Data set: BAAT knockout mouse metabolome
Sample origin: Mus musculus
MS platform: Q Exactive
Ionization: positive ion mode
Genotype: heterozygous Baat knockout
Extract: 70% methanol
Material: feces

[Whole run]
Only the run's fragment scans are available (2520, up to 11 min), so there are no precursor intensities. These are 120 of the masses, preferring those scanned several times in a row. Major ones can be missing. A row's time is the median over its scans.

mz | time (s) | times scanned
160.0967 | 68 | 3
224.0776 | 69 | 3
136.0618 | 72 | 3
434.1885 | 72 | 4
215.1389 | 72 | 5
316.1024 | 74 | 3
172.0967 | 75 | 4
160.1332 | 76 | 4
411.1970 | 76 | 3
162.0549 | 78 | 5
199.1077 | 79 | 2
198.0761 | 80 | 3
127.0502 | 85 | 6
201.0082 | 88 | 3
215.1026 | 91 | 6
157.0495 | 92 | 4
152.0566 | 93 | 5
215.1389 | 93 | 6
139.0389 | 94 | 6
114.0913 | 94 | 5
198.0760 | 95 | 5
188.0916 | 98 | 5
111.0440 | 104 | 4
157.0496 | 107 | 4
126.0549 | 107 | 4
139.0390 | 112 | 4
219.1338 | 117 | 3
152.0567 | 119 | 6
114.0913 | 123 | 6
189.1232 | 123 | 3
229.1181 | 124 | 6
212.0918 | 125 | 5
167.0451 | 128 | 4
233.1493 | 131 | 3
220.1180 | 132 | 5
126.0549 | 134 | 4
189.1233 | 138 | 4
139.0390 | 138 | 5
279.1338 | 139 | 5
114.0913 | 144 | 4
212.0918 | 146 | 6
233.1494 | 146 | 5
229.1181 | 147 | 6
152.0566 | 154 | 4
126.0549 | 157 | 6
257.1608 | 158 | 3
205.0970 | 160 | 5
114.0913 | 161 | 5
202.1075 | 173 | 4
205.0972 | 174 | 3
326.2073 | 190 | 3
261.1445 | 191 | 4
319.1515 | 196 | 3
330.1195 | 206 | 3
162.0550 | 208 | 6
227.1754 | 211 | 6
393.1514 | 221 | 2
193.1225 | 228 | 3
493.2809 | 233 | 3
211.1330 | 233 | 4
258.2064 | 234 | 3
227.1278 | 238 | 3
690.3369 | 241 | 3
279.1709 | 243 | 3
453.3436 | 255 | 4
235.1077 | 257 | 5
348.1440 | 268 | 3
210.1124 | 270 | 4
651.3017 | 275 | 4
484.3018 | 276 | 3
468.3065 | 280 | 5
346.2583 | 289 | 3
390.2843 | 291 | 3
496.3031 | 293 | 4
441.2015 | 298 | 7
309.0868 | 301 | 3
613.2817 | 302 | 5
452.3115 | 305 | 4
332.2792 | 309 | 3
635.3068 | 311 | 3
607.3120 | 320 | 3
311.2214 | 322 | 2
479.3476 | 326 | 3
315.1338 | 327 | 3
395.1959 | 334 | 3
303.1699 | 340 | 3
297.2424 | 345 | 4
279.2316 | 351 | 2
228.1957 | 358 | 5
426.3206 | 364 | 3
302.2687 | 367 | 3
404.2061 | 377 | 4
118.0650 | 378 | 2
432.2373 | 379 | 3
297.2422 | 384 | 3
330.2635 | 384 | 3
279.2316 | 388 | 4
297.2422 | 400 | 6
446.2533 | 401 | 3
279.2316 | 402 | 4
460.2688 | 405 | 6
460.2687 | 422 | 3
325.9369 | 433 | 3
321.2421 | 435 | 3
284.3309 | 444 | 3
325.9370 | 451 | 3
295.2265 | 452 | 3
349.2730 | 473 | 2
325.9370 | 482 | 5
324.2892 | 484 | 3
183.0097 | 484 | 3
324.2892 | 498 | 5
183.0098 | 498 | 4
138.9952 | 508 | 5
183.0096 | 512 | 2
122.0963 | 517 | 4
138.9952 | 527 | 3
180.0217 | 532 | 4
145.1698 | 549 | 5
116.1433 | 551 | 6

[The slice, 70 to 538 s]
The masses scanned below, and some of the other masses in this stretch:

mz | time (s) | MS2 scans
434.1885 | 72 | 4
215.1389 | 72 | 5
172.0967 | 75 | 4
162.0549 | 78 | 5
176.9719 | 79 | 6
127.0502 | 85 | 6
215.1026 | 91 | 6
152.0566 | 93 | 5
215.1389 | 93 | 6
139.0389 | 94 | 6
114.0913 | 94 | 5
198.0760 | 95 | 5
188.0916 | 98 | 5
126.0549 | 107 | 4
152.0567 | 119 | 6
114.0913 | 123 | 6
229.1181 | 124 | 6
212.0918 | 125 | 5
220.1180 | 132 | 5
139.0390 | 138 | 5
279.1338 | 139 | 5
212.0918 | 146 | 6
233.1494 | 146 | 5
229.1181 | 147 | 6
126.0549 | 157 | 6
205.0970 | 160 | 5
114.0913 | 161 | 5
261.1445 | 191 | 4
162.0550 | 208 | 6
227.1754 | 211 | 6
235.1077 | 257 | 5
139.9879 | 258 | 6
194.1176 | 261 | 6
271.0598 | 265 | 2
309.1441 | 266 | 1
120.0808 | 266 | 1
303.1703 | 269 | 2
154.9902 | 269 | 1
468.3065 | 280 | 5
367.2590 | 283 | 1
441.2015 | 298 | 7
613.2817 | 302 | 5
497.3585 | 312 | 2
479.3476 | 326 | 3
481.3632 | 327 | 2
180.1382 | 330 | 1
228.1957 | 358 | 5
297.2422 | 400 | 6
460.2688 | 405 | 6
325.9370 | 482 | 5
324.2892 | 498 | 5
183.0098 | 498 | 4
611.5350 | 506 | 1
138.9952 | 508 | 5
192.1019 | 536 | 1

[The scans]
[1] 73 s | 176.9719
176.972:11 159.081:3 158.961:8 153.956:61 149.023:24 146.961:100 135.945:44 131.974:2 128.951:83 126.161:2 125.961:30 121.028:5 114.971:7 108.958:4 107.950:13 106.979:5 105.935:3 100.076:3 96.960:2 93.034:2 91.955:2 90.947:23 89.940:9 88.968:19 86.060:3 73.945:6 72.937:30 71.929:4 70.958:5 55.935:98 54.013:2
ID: Likely inorganic or metal-containing ion. Estimated probability 0.80.

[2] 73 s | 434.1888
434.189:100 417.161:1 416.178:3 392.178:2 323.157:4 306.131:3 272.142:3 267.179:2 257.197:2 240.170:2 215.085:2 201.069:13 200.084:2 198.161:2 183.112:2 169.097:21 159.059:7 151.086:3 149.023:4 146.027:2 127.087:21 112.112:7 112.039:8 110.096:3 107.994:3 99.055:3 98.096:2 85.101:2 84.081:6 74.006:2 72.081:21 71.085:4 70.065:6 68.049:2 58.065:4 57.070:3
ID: Ion C17H32N5O4S2+, likely [M+H]+ of C17H31N5O4S2; structure open. Estimated probability 0.85.
Peaks: 57.070 = C4H9+ | 58.065 = C3H8N+ | 68.049 = C4H6N+ | 70.065 = C4H8N+ | 71.085 = C5H11+ | 72.081 = C4H10N+ | 74.006 = C2H4NS+ | 84.081 = C5H10N+ | 85.101 = C6H13+ | 98.096 = C6H12N+ | 99.055 = C4H7N2O+ | 107.994 = C2H6NS2+ | 110.096 = C7H12N+ | 112.039 = C5H6NO2+ | 112.112 = C7H14N+ | 127.087 = C6H11N2O+ | 146.027 = C5H8NO2S+ | 149.023 = C8H5O3+ | 151.086 = C8H11N2O+ | 159.059 = C6H11N2OS+ | 169.097 = C8H13N2O2+ | 183.112 = C9H15N2O2+ | 198.161 = C10H20N3O+ | 200.084 = C8H14N3OS+ | 240.170 = C12H22N3O2+ | 257.197 = C12H25N4O2+ | 272.142 = C12H22N3O2S+ | 323.157 = C12H27N4O2S2+ | 392.178 = C15H30N5O3S2+ | 416.178 = C17H30N5O3S2+ | 417.161 = C17H29N4O4S2+ | 434.189 = C17H32N5O4S2+ (precursor)

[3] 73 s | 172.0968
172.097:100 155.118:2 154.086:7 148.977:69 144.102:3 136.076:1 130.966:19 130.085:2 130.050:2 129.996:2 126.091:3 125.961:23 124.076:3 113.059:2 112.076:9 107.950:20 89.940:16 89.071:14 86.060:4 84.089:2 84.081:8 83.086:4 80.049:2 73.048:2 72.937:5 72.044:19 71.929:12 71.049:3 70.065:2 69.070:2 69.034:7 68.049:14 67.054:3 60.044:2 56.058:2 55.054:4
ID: Ion formula probably C8H14NO3+. Some main peaks are unassigned, so the spectrum may be mixed.

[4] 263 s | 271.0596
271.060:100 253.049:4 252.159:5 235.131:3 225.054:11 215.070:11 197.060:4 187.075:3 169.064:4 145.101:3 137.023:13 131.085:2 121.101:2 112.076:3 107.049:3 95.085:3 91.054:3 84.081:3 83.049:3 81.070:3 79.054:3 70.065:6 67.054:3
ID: Losses from the precursor: H2O to 253.049, CH2O2 to 225.054, C2H2O3 to 197.060. Fragments with one fitting formula: 112.076 C6H10NO+, 107.049 C7H7O+, 91.054 C7H7+, 84.081 C5H10N+, 83.049 C5H7O+, 79.054 C6H7+, 70.065 C4H8N+, 67.054 C5H7+. Often a marker: 91.054 (benzyl or tropylium), 84.081 (lysine or pipecolate immonium), 70.065 (proline immonium); isomers are possible. No formula scored well. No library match.

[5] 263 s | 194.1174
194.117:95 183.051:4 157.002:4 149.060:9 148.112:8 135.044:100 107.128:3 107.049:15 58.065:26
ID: Tentatively (4-carboxyphenyl)methyl-trimethylazanium, C[N+](C)(C)Cc1ccc(C(=O)O)cc1 (C11H16NO2, [M]+). Estimated probability 0.57.
Peaks: 58.065 = C3H8N+ | 107.049 = C7H7O+ | 135.044 = C8H7O2+ | 148.112 = C10H14N+ | 149.060 = C9H9O2+ | 194.117 = C11H16NO2+ (precursor)
Candidates for C11H16NO2 [M]+, with the chance of each: (4-carboxyphenyl)methyl-trimethylazanium, C[N+](C)(C)Cc1ccc(C(=O)O)cc1: 0.57 | (3-carboxyphenyl)methyl-trimethylazanium, C[N+](C)(C)Cc1cccc(C(=O)O)c1: 0.06 | none of these: 0.37

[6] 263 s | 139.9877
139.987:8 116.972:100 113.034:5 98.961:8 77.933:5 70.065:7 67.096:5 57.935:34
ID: Likely inorganic or metal-containing ion. Estimated probability 0.80.

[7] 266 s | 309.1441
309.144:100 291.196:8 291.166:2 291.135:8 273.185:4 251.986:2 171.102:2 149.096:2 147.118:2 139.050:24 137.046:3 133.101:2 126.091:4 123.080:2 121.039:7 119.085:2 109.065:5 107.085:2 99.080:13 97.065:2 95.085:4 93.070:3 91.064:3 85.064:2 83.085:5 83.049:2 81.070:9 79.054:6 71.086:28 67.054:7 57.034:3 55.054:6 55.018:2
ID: Ion C15H21N2O5+, likely [M+H]+ of C15H20N2O5; structure open. Estimated probability 0.93.
Peaks: 55.018 = C3H3O+ | 55.054 = C4H7+ | 57.034 = C3H5O+ | 67.054 = C5H7+ | 71.086 = C5H11+ | 79.054 = C6H7+ | 81.070 = C6H9+ | 83.049 = C5H7O+ | 83.085 = C6H11+ | 85.064 = C5H9O+ | 93.070 = C7H9+ | 95.085 = C7H11+ | 97.065 = C6H9O+ | 99.080 = C6H11O+ | 107.085 = C8H11+ | 109.065 = C7H9O+ | 119.085 = C9H11+ | 121.039 = C6H5N2O+ | 123.080 = C8H11O+ | 126.091 = C7H12NO+ | 133.101 = C10H13+ | 139.050 = C6H7N2O2+ | 149.096 = C10H13O+ | 171.102 = C9H15O3+ | 291.135 = C15H19N2O4+ | 309.144 = C15H21N2O5+ (precursor)

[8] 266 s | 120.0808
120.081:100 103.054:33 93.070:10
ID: Ion formula C8H10N+; adduct and structure open. This scan alone may not settle the call. Estimated probability 0.98.
Peaks: 93.070 = C7H9+ | 103.054 = C8H7+ | 120.081 = C8H10N+ (precursor)

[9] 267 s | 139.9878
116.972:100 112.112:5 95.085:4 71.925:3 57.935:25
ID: Likely inorganic or metal-containing ion. Estimated probability 0.65.

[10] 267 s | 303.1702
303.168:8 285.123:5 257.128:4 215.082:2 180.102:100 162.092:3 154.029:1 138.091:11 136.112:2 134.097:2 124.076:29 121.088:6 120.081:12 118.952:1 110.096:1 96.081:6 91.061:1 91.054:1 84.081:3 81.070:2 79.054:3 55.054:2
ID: Ion formula probably C17H23N2O3+. Estimated probability 0.53.
Peaks: 96.081 = C6H10N+ | 120.081 = C8H10N+ | 124.076 = C7H10NO+ | 138.091 = C8H12NO+ | 180.102 = C10H14NO2+ | 303.168 = C17H23N2O3+ (precursor)

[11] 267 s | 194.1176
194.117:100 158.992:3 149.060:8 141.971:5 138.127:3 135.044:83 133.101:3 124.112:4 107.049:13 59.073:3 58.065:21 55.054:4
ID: Tentatively (4-carboxyphenyl)methyl-trimethylazanium, C[N+](C)(C)Cc1ccc(C(=O)O)cc1 (C11H16NO2, [M]+). Estimated probability 0.56.
Peaks: 55.054 = C4H7+ | 58.065 = C3H8N+ | 107.049 = C7H7O+ | 124.112 = C8H14N+ | 135.044 = C8H7O2+ | 149.060 = C9H9O2+ | 194.117 = C11H16NO2+ (precursor)
Candidates for C11H16NO2 [M]+, with the chance of each: (4-carboxyphenyl)methyl-trimethylazanium, C[N+](C)(C)Cc1ccc(C(=O)O)cc1: 0.56 | (3-carboxyphenyl)methyl-trimethylazanium, C[N+](C)(C)Cc1cccc(C(=O)O)c1: 0.06 | none of these: 0.38

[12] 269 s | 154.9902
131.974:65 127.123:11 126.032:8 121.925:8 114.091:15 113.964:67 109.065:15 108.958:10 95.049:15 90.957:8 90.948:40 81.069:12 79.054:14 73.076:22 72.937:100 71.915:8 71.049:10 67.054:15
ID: Likely iron adduct ion: FeC4H7N2O+. Estimated probability 0.95.

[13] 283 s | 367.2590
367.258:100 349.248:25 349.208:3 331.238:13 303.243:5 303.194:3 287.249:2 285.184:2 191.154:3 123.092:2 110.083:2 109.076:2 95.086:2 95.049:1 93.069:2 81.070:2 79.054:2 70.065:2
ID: Ion C20H35N2O4+, likely [M+H]+ of C20H34N2O4; structure open. Estimated probability 0.84.
Peaks: 70.065 = C4H8N+ | 79.054 = C6H7+ | 81.070 = C6H9+ | 93.069 = C7H9+ | 95.049 = C6H7O+ | 95.086 = C7H11+ | 109.076 = C6H9N2+ | 123.092 = C7H11N2+ | 191.154 = C12H19N2+ | 285.184 = C19H25O2+ | 287.249 = C19H31N2+ | 303.243 = C19H31N2O+ | 331.238 = C20H31N2O2+ | 349.248 = C20H33N2O3+ | 367.258 = C20H35N2O4+ (precursor)

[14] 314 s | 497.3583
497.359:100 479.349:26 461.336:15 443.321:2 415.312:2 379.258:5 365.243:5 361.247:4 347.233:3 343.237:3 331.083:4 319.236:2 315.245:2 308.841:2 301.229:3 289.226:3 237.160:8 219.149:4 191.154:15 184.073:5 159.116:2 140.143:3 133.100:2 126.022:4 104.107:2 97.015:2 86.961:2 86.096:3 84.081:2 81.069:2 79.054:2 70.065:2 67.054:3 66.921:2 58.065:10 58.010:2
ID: Ion formula C27H49N2O6+; adduct and structure open. Estimated probability 0.94.
Peaks: 58.065 = C3H8N+ | 67.054 = C5H7+ | 70.065 = C4H8N+ | 79.054 = C6H7+ | 81.069 = C6H9+ | 84.081 = C5H10N+ | 86.096 = C5H12N+ | 104.107 = C5H14NO+ | 140.143 = C9H18N+ | 191.154 = C12H19N2+ | 219.149 = C13H19N2O+ | 237.160 = C13H21N2O2+ | 289.226 = C18H29N2O+ | 365.243 = C20H33N2O4+ | 379.258 = C21H35N2O4+ | 461.336 = C27H45N2O4+ | 479.349 = C27H47N2O5+ | 497.359 = C27H49N2O6+ (precursor)

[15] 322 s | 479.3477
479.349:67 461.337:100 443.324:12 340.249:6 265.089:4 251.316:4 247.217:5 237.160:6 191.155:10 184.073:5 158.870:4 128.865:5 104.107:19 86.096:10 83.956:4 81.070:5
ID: Ion formula C27H47N2O5+; adduct and structure open. Estimated probability 0.99.
Peaks: 81.070 = C6H9+ | 86.096 = C5H12N+ | 104.107 = C5H14NO+ | 191.155 = C12H19N2+ | 237.160 = C13H21N2O2+ | 247.217 = C16H27N2+ | 340.249 = C19H34NO4+ | 461.337 = C27H45N2O4+ | 479.349 = C27H47N2O5+ (precursor)

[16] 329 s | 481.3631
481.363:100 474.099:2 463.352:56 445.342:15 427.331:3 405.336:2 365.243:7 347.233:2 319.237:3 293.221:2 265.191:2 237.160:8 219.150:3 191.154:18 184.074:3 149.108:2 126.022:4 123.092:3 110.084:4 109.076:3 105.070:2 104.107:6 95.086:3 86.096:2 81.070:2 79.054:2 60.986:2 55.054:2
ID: Ion formula C27H49N2O5+; adduct and structure open. Estimated probability 0.94.
Peaks: 55.054 = C4H7+ | 79.054 = C6H7+ | 81.070 = C6H9+ | 86.096 = C5H12N+ | 95.086 = C7H11+ | 104.107 = C5H14NO+ | 109.076 = C6H9N2+ | 123.092 = C7H11N2+ | 149.108 = C9H13N2+ | 191.154 = C12H19N2+ | 237.160 = C13H21N2O2+ | 265.191 = C15H25N2O2+ | 365.243 = C20H33N2O4+ | 427.331 = C27H43N2O2+ | 445.342 = C27H45N2O3+ | 463.352 = C27H47N2O4+ | 481.363 = C27H49N2O5+ (precursor)

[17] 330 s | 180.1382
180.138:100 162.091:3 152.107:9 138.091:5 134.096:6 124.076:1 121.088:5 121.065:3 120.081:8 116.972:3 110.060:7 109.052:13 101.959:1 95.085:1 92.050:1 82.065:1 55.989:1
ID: Ion formula C11H18NO+; adduct and structure open. Estimated probability 1.00.
Peaks: 82.065 = C5H8N+ | 92.050 = C6H6N+ | 95.085 = C7H11+ | 109.052 = C6H7NO+• | 110.060 = C6H8NO+ | 120.081 = C8H10N+ | 121.065 = C8H9O+ | 121.088 = C8H11N+• | 124.076 = C7H10NO+ | 134.096 = C9H12N+ | 138.091 = C8H12NO+ | 152.107 = C9H14NO+ | 180.138 = C11H18NO+ (precursor)

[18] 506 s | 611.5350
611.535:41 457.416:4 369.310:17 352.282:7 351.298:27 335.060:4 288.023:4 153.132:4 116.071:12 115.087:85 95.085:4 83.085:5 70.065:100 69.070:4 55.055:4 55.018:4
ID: Ion C36H71N2O5+, likely [M+H]+ of C36H70N2O5; structure open. Estimated probability 0.97.
Peaks: 69.070 = C5H9+ | 70.065 = C4H8N+ | 83.085 = C6H11+ | 95.085 = C7H11+ | 115.087 = C5H11N2O+ | 116.071 = C5H10NO2+ | 369.310 = C21H41N2O3+ | 611.535 = C36H71N2O5+ (precursor)
Candidates for C36H70N2O5 [M+H]+, with the chance of each: CCCCCCCCCCCCCC(CC(=O)NC(CCCN)C(=O)O)OC(=O)CCCCCCCCCCCC(C)C (in silico): 0.08 | CC(C)CCCCCCCCCCCC(=O)OC(CCCCCCCCCCC(C)C)CC(=O)NC(CCCN)C(=O)O (in silico): 0.03 | none of these: 0.89

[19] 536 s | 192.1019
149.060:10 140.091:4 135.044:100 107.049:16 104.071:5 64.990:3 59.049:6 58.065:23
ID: Ion formula C11H14NO2+; adduct and structure open. Estimated probability 0.99.
Peaks: 58.065 = C3H8N+ | 59.049 = C3H7O+ | 104.071 = C4H10NO2+ | 107.049 = C7H7O+ | 135.044 = C8H7O2+ | 149.060 = C9H9O2+

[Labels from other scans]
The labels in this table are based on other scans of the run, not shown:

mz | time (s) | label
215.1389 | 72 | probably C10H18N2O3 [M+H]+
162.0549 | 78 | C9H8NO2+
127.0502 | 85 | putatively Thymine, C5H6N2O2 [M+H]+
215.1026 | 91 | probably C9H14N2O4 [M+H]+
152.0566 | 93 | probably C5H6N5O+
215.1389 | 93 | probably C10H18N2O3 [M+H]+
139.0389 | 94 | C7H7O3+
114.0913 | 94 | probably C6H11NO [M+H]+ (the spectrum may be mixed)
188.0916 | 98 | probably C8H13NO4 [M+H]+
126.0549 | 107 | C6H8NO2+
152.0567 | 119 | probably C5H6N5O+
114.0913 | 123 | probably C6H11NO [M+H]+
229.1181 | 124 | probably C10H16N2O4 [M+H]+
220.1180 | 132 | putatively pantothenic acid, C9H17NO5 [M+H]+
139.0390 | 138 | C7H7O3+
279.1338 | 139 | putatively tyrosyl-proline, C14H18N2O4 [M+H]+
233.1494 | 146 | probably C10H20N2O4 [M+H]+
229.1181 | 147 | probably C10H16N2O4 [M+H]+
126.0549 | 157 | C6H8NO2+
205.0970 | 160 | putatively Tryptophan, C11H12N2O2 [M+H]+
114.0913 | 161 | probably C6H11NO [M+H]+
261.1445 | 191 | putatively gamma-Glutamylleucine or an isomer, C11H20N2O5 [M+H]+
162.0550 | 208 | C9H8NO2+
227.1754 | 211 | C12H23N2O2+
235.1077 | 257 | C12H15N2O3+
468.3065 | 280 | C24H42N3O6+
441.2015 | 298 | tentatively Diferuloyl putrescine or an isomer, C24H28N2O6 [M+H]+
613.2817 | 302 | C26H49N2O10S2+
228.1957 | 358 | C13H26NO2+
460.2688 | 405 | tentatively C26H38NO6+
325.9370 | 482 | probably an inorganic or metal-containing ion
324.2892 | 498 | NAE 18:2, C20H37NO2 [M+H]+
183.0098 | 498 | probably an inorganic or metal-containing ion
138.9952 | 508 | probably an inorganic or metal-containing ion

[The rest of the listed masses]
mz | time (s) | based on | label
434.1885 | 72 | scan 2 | probably C17H31N5O4S2 [M+H]+
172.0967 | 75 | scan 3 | tentatively C8H14NO3+ (the spectrum may be mixed)
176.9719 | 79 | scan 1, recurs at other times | probably an inorganic or metal-containing ion (perhaps background, or a peak's tail)
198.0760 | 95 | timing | probably [M+H-NH3]+ of the molecule that gives 215.1026 (C9H14N2O4)
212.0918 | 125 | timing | probably [M+H-NH3]+ of the molecule that gives 229.1181 (C10H16N2O4)
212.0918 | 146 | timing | probably [M+H-NH3]+ of the molecule that gives 229.1181 (C10H16N2O4)
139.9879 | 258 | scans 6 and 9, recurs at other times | probably an inorganic or metal-containing ion (perhaps background, or a peak's tail)
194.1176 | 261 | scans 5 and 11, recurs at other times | tentatively (4-carboxyphenyl)methyl-trimethylazanium, C11H16NO2 [M]+, usually a lab contaminant (perhaps background, or a peak's tail)
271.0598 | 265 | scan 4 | not assigned
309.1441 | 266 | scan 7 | probably C15H20N2O5 [M+H]+
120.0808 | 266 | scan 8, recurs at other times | probably C8H10N+ (perhaps background, or a peak's tail)
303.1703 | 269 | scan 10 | tentatively C17H23N2O3+
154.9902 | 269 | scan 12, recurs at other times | probably an iron adduct ion (perhaps background, or a peak's tail)
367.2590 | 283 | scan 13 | probably C20H34N2O4 [M+H]+
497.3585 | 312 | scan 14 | C27H49N2O6+
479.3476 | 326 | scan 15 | C27H47N2O5+
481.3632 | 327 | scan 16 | C27H49N2O5+
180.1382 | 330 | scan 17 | C11H18NO+
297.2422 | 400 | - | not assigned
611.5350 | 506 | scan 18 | probably C36H70N2O5 [M+H]+
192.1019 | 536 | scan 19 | C11H14NO2+

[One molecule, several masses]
- At 91 s, 2 masses probably come from one molecule, C9H14N2O4: 215.1026 [M+H]+ and 198.0760 [M+H-NH3]+.
- At 124 s, 2 masses probably come from one molecule, C10H16N2O4: 229.1181 [M+H]+ and 212.0918 [M+H-NH3]+.
- At 147 s, 2 masses probably come from one molecule, C10H16N2O4: 229.1181 [M+H]+ and 212.0918 [M+H-NH3]+.